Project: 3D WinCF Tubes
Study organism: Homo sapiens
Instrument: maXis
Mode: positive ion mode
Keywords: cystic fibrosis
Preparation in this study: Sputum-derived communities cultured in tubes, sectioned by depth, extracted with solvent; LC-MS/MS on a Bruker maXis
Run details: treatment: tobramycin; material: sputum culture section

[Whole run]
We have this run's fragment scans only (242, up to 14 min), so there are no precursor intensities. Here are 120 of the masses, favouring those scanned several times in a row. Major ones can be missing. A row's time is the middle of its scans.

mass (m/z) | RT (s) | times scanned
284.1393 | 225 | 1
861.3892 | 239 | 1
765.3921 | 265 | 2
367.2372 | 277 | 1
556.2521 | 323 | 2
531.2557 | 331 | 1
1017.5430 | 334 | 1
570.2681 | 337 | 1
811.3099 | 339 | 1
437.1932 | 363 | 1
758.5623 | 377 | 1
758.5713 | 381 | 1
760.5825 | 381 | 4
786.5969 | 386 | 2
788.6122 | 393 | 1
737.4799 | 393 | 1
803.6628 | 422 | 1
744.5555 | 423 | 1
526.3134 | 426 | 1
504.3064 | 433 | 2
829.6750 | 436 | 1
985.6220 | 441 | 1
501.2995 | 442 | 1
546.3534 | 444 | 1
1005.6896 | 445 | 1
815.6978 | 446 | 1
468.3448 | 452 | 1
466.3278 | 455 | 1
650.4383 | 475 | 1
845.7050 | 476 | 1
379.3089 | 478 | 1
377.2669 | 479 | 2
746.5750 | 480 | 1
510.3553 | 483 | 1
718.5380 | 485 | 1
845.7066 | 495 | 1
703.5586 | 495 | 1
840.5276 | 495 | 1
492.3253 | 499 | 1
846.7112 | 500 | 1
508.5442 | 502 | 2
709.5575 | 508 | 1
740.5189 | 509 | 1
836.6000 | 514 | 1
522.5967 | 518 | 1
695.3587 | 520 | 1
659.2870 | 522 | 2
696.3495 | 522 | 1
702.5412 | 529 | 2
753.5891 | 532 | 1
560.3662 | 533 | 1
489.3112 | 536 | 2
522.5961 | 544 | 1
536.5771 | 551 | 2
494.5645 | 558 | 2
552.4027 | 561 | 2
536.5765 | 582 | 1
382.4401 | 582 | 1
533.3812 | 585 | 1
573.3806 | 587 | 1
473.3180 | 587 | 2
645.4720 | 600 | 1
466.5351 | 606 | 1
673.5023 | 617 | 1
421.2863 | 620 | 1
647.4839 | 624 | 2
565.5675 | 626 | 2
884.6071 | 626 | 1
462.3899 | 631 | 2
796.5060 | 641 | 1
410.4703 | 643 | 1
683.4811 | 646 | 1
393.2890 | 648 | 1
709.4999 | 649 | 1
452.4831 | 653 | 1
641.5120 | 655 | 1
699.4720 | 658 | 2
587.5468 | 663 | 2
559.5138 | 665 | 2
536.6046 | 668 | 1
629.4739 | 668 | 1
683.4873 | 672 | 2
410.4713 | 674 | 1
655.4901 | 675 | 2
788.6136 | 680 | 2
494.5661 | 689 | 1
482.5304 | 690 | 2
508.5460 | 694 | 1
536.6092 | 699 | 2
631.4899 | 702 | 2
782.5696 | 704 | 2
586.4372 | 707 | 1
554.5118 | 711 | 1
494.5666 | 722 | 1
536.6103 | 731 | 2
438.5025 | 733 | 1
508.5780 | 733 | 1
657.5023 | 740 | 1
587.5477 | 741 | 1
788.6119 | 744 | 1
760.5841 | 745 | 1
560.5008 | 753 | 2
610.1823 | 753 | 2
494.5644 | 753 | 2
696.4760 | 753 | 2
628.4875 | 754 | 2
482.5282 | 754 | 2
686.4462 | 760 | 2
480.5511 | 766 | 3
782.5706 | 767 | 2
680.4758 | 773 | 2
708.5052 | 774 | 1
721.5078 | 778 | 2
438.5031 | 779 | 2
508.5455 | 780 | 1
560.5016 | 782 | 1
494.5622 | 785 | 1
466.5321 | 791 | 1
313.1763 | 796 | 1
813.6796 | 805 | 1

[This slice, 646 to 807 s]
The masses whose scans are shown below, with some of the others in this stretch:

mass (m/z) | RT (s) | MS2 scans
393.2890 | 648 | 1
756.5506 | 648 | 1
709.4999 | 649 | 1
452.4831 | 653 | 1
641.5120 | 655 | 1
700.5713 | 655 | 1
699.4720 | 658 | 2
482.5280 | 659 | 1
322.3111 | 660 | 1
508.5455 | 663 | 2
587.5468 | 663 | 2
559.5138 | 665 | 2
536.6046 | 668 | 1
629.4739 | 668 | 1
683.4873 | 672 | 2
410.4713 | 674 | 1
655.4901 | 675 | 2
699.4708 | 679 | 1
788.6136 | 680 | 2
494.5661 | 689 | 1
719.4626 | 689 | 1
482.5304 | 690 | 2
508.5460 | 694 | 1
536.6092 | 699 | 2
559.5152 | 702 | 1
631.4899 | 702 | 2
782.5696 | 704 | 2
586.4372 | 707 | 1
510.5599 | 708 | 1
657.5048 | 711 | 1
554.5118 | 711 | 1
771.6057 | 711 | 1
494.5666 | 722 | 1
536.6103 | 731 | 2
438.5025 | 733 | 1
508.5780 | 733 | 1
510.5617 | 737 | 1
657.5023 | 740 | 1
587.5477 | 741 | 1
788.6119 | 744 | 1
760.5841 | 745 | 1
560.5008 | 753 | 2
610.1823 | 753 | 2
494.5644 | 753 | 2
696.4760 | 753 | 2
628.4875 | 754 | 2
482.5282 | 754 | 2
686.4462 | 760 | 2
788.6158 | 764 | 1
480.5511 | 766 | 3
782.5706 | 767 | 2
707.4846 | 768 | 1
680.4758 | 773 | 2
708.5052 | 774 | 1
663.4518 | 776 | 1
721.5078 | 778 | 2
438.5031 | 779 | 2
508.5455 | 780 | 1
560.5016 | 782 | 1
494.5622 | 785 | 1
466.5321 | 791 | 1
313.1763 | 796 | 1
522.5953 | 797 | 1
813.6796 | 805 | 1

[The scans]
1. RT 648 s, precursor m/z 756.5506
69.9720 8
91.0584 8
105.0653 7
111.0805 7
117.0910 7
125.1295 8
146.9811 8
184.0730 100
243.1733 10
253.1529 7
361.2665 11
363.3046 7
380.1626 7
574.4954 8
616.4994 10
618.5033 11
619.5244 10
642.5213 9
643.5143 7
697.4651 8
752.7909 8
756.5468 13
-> Probably PC 34:3, C42H78NO8P, as [M+H]+.
Peak formulas, by exact mass:
  756.5468: precursor
  642.5213: C37H73NO5P+ (C5H6O3 lost)
  616.4994: C35H71NO5P+ (C7H8O3 lost)
  363.3046: C27H39+
  243.1733: C17H23O+
  117.0910: C6H13O2+
  111.0805: C7H11O+

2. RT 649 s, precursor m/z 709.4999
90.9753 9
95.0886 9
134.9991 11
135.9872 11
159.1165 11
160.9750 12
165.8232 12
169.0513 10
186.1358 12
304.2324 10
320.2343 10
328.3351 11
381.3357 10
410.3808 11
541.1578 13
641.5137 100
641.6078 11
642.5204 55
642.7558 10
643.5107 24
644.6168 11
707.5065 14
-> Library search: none. No formula scored well. Small ions: 159.1165 C12H15+.

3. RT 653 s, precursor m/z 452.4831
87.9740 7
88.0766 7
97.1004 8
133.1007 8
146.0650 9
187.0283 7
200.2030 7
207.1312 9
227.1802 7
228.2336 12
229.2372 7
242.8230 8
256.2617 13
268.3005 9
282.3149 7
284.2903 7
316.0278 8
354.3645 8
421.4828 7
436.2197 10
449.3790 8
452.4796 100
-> Tentative composition C30H62NO+. This scan alone may not settle the call.

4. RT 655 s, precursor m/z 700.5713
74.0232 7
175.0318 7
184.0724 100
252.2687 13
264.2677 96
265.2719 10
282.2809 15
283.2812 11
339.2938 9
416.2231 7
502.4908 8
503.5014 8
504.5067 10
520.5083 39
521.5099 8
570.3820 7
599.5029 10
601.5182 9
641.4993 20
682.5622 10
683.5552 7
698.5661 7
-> Fragments are those of a hexosylceramide. Mass fits HexCer 18:1;O2/16:0, C40H77NO8, as [M+H]+.
Peak formulas, by exact mass:
  682.5622: C40H76NO7+ (H2O lost)
  641.4993: C37H69O8+ (C3H9N lost)
  601.5182: C39H69O4+
  599.5029: C39H67O4+
  520.5083: C34H66NO2+ (C6H12O6 lost)
  264.2677: C18H34N+
  252.2687: C17H34N+
  74.0232: C2H4NO2+

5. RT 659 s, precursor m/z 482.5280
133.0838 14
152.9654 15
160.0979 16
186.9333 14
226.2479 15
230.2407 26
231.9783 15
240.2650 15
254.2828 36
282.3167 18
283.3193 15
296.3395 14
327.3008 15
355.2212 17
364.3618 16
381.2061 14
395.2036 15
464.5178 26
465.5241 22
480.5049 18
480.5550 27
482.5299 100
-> The ion is C32H68NO+. This scan alone may not settle the call. Some main peaks are unassigned, so the spectrum may be mixed.

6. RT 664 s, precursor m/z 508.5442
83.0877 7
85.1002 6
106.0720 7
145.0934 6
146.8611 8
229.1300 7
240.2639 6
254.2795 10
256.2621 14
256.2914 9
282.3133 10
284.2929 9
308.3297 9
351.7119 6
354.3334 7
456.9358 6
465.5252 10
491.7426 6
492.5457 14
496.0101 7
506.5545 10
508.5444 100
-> Tentative composition C34H70NO+.

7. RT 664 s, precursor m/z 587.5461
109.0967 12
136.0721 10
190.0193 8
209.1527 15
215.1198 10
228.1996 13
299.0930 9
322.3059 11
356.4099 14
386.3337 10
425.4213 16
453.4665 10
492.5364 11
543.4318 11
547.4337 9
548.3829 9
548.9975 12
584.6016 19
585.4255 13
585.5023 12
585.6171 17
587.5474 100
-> Tentative composition C36H72N2NaO2+. Another ion of the same compound would help confirm this.

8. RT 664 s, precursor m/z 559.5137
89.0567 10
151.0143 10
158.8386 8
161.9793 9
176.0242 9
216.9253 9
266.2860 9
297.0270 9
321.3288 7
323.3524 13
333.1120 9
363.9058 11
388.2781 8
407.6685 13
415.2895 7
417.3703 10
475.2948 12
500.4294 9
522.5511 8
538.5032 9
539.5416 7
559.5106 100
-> Tentative composition C34H68N2NaO2+. Another ion of the same compound would help confirm this.

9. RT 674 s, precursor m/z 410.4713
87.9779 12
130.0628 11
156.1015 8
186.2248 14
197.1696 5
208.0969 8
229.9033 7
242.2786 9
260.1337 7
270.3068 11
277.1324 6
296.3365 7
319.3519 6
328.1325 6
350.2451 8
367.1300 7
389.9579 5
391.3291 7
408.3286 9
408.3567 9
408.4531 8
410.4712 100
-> Tentative composition C28H60N+. This scan alone may not settle the call.

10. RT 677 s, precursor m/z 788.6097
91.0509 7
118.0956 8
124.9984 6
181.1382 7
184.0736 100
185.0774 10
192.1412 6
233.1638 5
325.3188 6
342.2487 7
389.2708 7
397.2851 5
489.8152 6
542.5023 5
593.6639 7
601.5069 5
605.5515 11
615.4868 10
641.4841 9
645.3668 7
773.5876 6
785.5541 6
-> A weak lead: PC 36:1, C44H86NO8P, [M+H]+.
Peak formulas, by exact mass:
  605.5515: C39H73O4+ (C5H14NO4P lost)
  124.9984: C2H6O4P+

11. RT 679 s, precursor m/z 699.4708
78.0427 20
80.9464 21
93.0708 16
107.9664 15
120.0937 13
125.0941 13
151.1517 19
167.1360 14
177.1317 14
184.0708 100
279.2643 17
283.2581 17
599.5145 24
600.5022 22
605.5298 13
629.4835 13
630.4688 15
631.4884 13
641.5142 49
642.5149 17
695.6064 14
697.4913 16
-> Tentative composition C37H68N2O8P+.

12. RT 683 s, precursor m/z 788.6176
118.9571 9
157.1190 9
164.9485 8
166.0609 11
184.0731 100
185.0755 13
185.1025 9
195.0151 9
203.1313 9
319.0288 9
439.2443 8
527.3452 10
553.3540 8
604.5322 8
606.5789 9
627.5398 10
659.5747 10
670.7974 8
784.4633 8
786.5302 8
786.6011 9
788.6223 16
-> Fragments are those of a phosphatidylcholine. Mass fits PC 36:1, C44H86NO8P, as [M+H]+.
Peak formulas, by exact mass:
  788.6223: precursor
  659.5747: C39H80O5P+ (C5H7NO3 lost)
  606.5789: C39H76NO3+ (C5H11O5P lost)
  439.2443: C20H40O8P+
  166.0609: C5H13NO3P+

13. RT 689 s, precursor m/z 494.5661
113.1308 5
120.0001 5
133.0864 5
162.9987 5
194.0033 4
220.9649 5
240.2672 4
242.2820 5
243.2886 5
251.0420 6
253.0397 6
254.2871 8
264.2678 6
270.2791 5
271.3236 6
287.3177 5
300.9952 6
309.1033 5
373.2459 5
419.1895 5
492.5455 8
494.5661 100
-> Tentative composition C34H72N+. This scan alone may not settle the call.

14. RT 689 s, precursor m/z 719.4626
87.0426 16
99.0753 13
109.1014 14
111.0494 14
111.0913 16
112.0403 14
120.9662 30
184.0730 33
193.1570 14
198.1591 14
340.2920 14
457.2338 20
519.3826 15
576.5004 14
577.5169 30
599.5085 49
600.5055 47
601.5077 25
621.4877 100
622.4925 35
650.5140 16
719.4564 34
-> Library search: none. No formula scored well. Mass differences fit H3PO4 to 621.4877. Small ions: 112.0403 C5H6NO2+, 111.0913 C6H11N2+, 109.1014 C8H13+, 87.0426 C4H7O2+.

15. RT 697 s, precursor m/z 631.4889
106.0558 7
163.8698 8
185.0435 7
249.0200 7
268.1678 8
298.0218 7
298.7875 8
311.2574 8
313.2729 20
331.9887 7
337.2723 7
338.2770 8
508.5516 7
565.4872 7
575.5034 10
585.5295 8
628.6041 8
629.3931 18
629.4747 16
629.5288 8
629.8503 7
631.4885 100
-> Tentative composition C39H67O6+. This scan alone may not settle the call.

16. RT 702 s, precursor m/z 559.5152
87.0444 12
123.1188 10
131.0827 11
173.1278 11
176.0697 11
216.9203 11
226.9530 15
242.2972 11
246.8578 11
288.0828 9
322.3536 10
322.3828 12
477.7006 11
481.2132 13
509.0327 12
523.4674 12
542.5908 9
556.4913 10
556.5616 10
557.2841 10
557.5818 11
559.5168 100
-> Tentative composition C34H68N2NaO2+. Another ion of the same compound would help confirm this.

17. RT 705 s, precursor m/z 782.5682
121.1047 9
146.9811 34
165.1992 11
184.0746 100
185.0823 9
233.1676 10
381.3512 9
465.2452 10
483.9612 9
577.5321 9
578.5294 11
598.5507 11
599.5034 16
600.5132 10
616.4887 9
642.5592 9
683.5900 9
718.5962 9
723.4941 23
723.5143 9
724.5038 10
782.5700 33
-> Ion C44H81NO8P+, likely [M+H]+ of C44H80NO8P; structure open. Likely class: Glycerophospholipids.
Peak formulas, by exact mass:
  782.5700: precursor
  723.4941: C41H72O8P+ (C3H9N lost)
  616.4887: C38H66NO5+ (C6H15O3P lost)
  599.5034: C39H67O4+ (C5H14NO4P lost)
  381.3512: C28H45+

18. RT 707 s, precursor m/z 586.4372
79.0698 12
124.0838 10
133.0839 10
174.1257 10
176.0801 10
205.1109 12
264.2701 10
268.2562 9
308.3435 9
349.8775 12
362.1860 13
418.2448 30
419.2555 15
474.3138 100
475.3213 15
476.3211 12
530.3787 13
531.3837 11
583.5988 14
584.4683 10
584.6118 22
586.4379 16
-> Tentative composition C38H56N3O2+. This scan alone may not settle the call.
Peak formulas, by exact mass:
  586.4379: precursor
  474.3138: C30H40N3O2+ (C8H16 lost)
  418.2448: C26H32N3O2+ (C12H24 lost)
  362.1860: C22H24N3O2+
  176.0801: C9H10N3O+
  174.1257: C12H16N+

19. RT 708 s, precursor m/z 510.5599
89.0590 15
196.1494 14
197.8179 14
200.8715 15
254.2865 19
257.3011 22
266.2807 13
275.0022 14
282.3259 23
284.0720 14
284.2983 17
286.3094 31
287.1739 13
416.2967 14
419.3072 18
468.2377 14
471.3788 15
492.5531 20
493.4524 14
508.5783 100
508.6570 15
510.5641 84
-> Tentative composition C34H72NO+. Some main peaks are unassigned, so the spectrum may be mixed.

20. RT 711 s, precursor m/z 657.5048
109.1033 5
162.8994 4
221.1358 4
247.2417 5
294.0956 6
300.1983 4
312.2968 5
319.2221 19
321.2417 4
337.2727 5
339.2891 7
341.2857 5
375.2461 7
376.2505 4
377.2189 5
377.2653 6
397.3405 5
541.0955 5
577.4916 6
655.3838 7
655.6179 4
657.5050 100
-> Tentative composition C39H70NaO6+. Another ion of the same compound would help confirm this.

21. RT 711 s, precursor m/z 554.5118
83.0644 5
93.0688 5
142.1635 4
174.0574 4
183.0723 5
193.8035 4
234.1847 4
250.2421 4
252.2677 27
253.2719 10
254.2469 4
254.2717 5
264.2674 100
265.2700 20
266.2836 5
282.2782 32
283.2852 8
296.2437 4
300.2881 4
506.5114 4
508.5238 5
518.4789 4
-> Ion C34H68NO4+, likely [M+H]+ of C34H67NO4; structure open.
Peak formulas, by exact mass:
  282.2782: C18H36NO+
  266.2836: C18H36N+
  264.2674: C18H34N+
  254.2469: C16H32NO+
  252.2677: C17H34N+
  234.1847: C15H24NO+
  93.0688: C7H9+

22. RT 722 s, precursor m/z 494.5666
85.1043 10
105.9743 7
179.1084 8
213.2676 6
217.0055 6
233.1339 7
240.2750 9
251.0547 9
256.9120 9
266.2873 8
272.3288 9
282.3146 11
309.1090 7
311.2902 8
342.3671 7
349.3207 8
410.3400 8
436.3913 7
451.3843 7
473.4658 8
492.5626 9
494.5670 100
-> Tentative composition C34H72N+.

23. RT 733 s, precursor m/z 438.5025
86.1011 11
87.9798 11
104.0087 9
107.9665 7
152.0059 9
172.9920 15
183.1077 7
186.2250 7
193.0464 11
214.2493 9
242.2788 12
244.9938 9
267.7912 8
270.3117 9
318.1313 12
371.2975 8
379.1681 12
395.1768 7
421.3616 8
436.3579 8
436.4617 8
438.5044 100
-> Tentative composition C30H64N+. This scan alone may not settle the call.

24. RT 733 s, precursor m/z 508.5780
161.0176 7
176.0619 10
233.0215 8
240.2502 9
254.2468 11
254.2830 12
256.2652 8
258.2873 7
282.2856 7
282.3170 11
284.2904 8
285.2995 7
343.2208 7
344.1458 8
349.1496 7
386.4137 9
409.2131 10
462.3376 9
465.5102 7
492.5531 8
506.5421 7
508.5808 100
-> Tentative composition C35H74N+. This scan alone may not settle the call.

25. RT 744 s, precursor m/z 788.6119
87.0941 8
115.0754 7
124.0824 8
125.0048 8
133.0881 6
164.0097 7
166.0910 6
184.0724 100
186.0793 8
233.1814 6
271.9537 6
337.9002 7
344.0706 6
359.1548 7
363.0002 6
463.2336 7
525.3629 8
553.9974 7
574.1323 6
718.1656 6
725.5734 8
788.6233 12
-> Lipid: PC 36:1 (C44H86NO8P, [M+H]+).
Peak formulas, by exact mass:
  164.0097: C4H7NO4P+
  115.0754: C6H11O2+

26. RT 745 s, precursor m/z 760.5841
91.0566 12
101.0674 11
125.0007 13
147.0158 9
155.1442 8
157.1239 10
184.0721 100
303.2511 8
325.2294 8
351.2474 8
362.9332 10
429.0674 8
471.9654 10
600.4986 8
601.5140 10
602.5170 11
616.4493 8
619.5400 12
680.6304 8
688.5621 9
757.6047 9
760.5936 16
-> Level 3: PC 34:1 | C42H82NO8P | [M+H]+.
Peak formulas, by exact mass:
  688.5621: C39H79NO6P+ (C3H4O2 lost)
  619.5400: C36H76O5P+ (C6H7NO3 lost)
  303.2511: C17H35O4+
  125.0007: C2H6O4P+

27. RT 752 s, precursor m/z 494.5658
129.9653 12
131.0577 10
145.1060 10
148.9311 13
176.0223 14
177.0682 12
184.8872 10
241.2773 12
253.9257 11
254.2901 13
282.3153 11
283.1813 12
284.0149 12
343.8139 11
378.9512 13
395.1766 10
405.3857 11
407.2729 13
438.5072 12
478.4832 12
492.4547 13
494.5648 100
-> Tentative composition C34H72N+. Some main peaks are unassigned, so the spectrum may be mixed.

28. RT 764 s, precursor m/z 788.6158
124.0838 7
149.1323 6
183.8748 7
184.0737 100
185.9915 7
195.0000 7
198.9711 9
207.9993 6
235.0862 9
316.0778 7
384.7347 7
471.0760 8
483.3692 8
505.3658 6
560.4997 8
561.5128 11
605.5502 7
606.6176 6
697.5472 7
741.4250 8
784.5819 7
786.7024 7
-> Fragments are those of a phosphatidylcholine. Mass fits PC 36:1, C44H86NO8P, as [M+H]+.
Peak formulas, by exact mass:
  697.5472: C41H78O6P+ (C3H9NO2 lost)
  606.6176: C40H80NO2+ (C4H7O6P lost)
  605.5502: C39H73O4+ (C5H14NO4P lost)
  560.4997: C36H66NO3+
  505.3658: C27H54O6P+
  207.9993: C5H7NO6P+
  149.1323: C11H17+

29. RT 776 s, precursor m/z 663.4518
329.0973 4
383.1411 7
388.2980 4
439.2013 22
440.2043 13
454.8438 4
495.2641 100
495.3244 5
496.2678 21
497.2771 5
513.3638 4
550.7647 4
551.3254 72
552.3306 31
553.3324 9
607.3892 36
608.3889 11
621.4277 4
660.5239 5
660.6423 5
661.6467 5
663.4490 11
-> Formula C42H63O4P, ion [M+H]+. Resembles Tris(2,4-di-tert-butylphenyl)phosphate (CC(C)(C)c1ccc(OP(=O)(Oc2ccc(C(C)(C)C)cc2C(C)(C)C)Oc2ccc(C(C)(C)C)cc2C(C)(C)C)c(C(C)(C)C)c1) but not peak for peak; possibly an isomer. Class: Organic acids and derivatives / Organic phosphoric acids and derivatives.
Peak formulas, by exact mass:
  663.4490: precursor
  607.3892: C38H56O4P+ (C4H8 lost)
  551.3254: C34H48O4P+ (C8H16 lost)
  497.2771: C30H42O4P+ (C12H22 lost)
  495.2641: C30H40O4P+ (C12H24 lost)
  439.2013: C26H32O4P+
  383.1411: C22H24O4P+

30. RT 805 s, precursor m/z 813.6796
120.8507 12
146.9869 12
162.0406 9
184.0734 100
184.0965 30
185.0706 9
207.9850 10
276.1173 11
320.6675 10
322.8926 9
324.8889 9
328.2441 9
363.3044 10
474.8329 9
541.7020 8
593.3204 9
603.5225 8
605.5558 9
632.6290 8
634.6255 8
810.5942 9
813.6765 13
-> SM 42:2;O2, C47H93N2O6P, [M+H]+; sphingomyelin by its class-specific fragments.
Peak formulas, by exact mass:
  813.6765: precursor
  634.6255: C45H80N+
  603.5225: C34H72N2O4P+
  363.3044: C27H39+
  184.0965: C9H14NO3+

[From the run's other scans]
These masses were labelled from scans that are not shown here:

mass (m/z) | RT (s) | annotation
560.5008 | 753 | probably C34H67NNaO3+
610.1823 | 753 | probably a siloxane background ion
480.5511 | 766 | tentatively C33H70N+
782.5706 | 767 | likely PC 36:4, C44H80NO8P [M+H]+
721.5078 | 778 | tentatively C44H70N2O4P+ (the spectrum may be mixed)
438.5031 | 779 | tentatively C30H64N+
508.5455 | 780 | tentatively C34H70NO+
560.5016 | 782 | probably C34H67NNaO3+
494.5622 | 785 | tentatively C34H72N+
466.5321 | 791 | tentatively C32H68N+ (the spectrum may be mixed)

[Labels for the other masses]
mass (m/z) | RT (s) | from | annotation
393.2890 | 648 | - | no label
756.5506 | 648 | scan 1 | likely PC 34:3, C42H78NO8P [M+H]+
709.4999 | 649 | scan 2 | no label
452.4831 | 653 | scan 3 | tentatively C30H62NO+
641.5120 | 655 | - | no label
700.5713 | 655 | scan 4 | HexCer 18:1;O2/16:0, C40H77NO8 [M+H]+
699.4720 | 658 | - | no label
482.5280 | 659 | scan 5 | probably C32H68NO+ (the spectrum may be mixed)
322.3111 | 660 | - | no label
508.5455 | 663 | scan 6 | tentatively C34H70NO+
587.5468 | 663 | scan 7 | tentatively C36H72N2NaO2+
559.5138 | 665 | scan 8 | tentatively C34H68N2NaO2+
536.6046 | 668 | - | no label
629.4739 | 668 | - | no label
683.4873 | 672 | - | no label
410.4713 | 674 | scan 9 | tentatively C28H60N+
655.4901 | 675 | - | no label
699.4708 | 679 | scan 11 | tentatively C37H68N2O8P+
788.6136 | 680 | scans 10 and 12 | PC 36:1, C44H86NO8P [M+H]+
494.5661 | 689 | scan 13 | tentatively C34H72N+
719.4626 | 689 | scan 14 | no label
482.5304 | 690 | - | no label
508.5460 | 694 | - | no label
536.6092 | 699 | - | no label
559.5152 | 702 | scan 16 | tentatively C34H68N2NaO2+
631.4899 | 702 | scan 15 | tentatively C39H67O6+
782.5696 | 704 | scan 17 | probably C44H80NO8P [M+H]+
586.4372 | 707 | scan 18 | tentatively C38H56N3O2+
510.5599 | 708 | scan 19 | tentatively C34H72NO+ (the spectrum may be mixed)
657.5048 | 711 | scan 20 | tentatively C39H70NaO6+
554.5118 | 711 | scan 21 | probably C34H67NO4 [M+H]+
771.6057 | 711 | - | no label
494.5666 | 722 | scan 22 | tentatively C34H72N+
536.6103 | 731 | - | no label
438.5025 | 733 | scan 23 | tentatively C30H64N+
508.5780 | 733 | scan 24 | tentatively C35H74N+
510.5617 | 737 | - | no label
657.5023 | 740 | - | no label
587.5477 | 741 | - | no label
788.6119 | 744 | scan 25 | PC 36:1, C44H86NO8P [M+H]+
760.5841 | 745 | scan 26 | PC 34:1, C42H82NO8P [M+H]+
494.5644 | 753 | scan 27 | tentatively C34H72N+ (the spectrum may be mixed)
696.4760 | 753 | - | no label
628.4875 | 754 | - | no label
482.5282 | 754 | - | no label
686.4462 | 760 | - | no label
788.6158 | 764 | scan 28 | PC 36:1, C44H86NO8P [M+H]+
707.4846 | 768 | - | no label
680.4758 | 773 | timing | probably [M+NH4]+ of the molecule that gives 663.4518 (tentatively Tris(2,4-di-tert-butylphenyl)phosphate or an isomer), usually a lab contaminant
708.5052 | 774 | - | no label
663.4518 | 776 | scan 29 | tentatively Tris(2,4-di-tert-butylphenyl)phosphate or an isomer, C42H63O4P [M+H]+, usually a lab contaminant
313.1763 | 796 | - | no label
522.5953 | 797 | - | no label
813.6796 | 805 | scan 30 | SM 42:2;O2, C47H93N2O6P [M+H]+

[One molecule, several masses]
- At 776 s, 2 masses probably come from one molecule, tentatively Tris(2,4-di-tert-butylphenyl)phosphate or an isomer (C42H63O4P), usually a lab contaminant: 663.4518 [M+H]+ and 680.4758 [M+NH4]+.